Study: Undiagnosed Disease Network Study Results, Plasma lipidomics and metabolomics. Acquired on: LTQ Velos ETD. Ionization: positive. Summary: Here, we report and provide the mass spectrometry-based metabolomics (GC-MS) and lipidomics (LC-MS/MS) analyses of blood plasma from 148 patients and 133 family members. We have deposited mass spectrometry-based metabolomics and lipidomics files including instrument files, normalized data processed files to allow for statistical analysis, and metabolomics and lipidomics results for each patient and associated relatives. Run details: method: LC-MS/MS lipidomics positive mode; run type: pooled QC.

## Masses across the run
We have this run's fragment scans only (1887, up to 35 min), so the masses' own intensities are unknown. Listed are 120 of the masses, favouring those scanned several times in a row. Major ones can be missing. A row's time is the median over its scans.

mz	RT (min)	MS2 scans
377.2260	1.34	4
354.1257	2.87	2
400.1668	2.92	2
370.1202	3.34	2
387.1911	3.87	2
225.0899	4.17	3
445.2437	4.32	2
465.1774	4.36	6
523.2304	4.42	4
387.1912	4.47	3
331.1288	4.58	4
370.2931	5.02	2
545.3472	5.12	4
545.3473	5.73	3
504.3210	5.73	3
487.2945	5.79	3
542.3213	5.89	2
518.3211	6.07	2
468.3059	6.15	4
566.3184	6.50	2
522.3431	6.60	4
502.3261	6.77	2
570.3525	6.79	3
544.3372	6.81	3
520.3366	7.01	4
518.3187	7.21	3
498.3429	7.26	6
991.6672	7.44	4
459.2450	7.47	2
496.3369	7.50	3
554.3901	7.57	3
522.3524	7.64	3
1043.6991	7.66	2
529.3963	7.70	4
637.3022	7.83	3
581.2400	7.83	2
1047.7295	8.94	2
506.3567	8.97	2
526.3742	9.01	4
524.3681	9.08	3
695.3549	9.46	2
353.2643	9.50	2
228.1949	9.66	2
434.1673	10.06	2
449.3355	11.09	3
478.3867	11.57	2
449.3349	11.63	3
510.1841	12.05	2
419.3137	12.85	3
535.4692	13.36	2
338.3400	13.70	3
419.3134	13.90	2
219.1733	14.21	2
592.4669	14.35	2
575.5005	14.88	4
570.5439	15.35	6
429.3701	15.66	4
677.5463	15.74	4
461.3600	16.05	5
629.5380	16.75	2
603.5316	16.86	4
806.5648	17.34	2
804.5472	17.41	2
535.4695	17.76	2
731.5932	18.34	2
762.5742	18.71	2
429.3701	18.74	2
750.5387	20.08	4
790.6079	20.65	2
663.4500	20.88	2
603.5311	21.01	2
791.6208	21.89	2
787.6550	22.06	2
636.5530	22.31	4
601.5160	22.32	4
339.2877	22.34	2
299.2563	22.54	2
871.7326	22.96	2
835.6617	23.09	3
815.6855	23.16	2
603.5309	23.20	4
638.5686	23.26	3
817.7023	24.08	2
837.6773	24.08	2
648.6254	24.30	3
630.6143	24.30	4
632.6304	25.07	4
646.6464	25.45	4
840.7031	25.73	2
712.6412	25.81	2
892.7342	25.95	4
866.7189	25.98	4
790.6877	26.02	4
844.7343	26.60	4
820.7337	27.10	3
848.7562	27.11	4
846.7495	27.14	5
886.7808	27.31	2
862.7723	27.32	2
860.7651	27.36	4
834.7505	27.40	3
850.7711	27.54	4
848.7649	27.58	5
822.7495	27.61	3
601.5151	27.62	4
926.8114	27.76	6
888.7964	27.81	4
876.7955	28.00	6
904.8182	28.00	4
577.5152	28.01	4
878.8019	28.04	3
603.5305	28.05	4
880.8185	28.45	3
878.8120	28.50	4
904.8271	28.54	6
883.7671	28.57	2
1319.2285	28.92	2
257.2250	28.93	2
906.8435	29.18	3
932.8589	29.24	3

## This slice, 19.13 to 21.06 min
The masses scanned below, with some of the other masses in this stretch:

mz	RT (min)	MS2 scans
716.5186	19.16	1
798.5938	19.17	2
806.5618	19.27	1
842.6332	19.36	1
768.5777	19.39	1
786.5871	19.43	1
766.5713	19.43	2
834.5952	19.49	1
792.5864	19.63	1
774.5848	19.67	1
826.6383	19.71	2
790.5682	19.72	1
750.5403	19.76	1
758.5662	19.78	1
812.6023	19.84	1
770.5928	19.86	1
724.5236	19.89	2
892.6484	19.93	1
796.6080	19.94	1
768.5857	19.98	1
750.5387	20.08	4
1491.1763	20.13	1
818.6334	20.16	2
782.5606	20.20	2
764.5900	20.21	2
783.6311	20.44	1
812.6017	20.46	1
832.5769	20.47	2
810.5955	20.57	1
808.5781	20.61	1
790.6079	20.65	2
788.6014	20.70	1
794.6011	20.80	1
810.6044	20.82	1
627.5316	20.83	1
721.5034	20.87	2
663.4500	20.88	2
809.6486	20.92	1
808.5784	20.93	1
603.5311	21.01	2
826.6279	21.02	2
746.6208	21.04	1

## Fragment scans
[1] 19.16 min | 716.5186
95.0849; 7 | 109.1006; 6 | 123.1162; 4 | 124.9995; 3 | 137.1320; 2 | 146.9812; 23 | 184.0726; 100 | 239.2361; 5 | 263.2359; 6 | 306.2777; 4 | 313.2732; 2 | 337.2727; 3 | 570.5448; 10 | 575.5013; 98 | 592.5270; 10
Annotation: Peaks explained: 575.5013 C37H67O4+, 184.0726 C5H15NO4P+. Ion formula C39H75NO8P+; adduct and structure open. Class: Glycerophospholipids.

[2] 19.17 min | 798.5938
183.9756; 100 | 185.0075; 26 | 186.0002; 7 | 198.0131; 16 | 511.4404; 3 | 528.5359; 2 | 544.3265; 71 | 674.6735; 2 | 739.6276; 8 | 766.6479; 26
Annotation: Ion formula C45H85NO8P+; adduct and structure open. This scan alone may not settle the call.

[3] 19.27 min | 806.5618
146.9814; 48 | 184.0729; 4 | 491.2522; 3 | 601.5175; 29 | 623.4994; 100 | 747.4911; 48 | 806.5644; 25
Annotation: Losses from the precursor: C3H9N to 747.4911. Peaks explained: 747.4911 C41H73NaO8P+, 146.9814 C2H5NaO4P+. Probably PC 36:3, C44H82NO8P, as [M+Na]+.

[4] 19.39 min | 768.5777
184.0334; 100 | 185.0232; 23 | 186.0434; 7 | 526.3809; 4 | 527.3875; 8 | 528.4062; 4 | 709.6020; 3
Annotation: Ion formula probably C44H81NO7P+. The selected precursor is its M+2 isotope peak.

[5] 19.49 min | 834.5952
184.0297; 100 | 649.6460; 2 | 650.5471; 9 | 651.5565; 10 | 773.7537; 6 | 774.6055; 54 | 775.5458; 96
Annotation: Ion formula probably C48H85NO8P+. This scan alone may not settle the call.

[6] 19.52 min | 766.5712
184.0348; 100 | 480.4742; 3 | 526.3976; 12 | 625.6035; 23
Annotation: Ion formula probably C44H81NO7P+. This scan alone may not settle the call.

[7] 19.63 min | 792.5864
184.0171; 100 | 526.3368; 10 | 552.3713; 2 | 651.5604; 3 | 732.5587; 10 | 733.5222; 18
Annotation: Ion formula C46H83NO7P+; adduct and structure open. This scan alone may not settle the call.

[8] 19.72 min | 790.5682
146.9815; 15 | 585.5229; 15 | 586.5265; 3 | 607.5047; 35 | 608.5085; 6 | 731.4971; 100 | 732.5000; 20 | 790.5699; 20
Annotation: Losses from the precursor: C3H9N to 731.4971. C44H82NNaO7P+; most likely C44H82NO7P as [M+Na]+. No structure assigned. Class: Glycerophospholipids.

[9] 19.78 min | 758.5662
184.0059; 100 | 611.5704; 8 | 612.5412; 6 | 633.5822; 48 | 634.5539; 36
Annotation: Ion formula probably C42H81NO8P+. This scan alone may not settle the call.

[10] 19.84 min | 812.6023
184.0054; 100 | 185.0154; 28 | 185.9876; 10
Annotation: Ion formula probably C46H85NO8P+. The selected precursor is its M+2 isotope peak.

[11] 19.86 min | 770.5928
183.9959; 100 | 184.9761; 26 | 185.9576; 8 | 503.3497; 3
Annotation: Ion formula probably C44H83NO7P+. The selected precursor is its M+2 isotope peak.

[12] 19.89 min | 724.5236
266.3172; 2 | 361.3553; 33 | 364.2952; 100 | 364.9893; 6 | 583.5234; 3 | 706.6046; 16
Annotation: Ion formula C41H75NO7P+; adduct and structure open. Class: Glycerophospholipids. This scan alone may not settle the call.

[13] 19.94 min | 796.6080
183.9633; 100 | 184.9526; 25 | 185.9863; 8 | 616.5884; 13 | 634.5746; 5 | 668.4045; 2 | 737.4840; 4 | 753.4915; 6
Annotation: A weak lead: PC O-38:5, C46H84NO7P, [M+H]+. The selected precursor is its M+2 isotope peak.

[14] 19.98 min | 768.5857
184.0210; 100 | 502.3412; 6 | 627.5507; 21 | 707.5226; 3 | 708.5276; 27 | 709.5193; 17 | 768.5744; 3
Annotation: Ion formula probably C44H83NO7P+. This scan alone may not settle the call. Much of the strong signal is not assigned to this ion.

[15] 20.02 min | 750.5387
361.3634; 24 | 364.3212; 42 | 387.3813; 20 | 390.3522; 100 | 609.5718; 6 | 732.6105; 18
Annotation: Ion formula C43H77NO7P+; adduct and structure open. This scan alone may not settle the call.

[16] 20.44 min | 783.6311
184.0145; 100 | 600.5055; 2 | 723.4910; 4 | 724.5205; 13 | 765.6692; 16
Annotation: Probably SM 40:3;O2, C45H87N2O6P, as [M+H]+. This scan alone may not settle the call.

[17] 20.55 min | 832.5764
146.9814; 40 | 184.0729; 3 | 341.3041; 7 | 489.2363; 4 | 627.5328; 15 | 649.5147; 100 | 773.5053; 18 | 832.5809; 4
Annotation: Losses from the precursor: C3H9N to 773.5053. Assigned product ions: 773.5053 C43H75NaO8P+, 146.9814 C2H5NaO4P+. A weak lead: PC 38:4, C46H84NO8P, [M+Na]+.

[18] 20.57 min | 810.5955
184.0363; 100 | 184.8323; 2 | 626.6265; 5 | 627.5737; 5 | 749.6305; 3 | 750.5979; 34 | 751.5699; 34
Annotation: C46H85NO8P+; most likely C46H84NO8P as [M+H]+. No structure assigned. This scan alone may not settle the call.

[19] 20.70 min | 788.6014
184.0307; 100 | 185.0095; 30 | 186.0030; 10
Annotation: Ion formula probably C44H85NO8P+. The selected precursor is its M+2 isotope peak.

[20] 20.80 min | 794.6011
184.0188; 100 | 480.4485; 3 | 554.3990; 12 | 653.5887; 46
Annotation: Ion formula probably C46H85NO7P+. Much of the strong signal is not assigned to this ion.

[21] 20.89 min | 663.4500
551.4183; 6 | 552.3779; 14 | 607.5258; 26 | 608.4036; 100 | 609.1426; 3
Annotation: Ion formula C42H64O4P+; adduct and structure open. This scan alone may not settle the call.

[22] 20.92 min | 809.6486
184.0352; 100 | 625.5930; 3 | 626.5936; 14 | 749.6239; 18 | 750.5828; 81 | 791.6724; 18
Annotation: Ion formula probably C47H90N2O6P+. This scan alone may not settle the call.

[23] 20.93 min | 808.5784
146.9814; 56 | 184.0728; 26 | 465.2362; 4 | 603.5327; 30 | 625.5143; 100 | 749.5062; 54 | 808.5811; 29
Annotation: Losses from the precursor: C3H9N to 749.5062. Ion formula probably C44H84NNaO8P+. Class: Glycerophospholipids.

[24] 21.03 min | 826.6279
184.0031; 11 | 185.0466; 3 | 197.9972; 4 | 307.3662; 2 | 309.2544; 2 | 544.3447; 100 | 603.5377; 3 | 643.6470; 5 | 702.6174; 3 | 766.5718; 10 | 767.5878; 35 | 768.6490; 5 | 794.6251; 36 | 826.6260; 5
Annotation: Ion formula C47H89NO8P+; adduct and structure open. This scan alone may not settle the call.

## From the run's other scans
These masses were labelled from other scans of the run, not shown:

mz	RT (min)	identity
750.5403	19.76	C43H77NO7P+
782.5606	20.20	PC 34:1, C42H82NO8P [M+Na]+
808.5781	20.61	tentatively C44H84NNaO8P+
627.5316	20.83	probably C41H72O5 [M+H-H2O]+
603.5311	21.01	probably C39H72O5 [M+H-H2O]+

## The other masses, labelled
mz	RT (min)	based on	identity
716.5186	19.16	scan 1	C39H75NO8P+
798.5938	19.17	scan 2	probably C45H85NO8P+
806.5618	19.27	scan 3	likely PC 36:3, C44H82NO8P [M+Na]+
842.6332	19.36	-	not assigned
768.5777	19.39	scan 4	perhaps an isotope peak of C44H81NO7P+
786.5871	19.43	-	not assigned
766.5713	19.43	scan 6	tentatively C44H81NO7P+
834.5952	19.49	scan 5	tentatively C48H85NO8P+
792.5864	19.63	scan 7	probably C46H83NO7P+
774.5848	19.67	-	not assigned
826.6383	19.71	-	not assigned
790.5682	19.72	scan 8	probably C44H82NO7P [M+Na]+
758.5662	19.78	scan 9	tentatively C42H81NO8P+
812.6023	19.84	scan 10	perhaps an isotope peak of C46H85NO8P+
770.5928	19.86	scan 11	perhaps an isotope peak of C44H83NO7P+
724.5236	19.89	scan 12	probably C41H75NO7P+
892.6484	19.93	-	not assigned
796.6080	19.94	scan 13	perhaps an isotope peak of C46H85NO7P+
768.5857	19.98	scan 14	tentatively C44H83NO7P+ (the spectrum may be mixed)
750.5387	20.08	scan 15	probably C43H77NO7P+
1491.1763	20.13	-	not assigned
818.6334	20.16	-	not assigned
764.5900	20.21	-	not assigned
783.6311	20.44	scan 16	likely SM 40:3;O2, C45H87N2O6P [M+H]+
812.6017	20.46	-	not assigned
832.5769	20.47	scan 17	tentatively PC 38:4, C46H84NO8P [M+Na]+
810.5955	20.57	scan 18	probably C46H84NO8P [M+H]+
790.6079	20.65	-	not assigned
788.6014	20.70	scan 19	perhaps an isotope peak of C44H85NO8P+
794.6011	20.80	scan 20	tentatively C46H85NO7P+ (the spectrum may be mixed)
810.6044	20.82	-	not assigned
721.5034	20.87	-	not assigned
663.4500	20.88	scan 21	probably C42H64O4P+
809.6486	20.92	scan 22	tentatively C47H90N2O6P+
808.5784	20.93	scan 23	tentatively C44H84NNaO8P+
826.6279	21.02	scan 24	probably C47H89NO8P+
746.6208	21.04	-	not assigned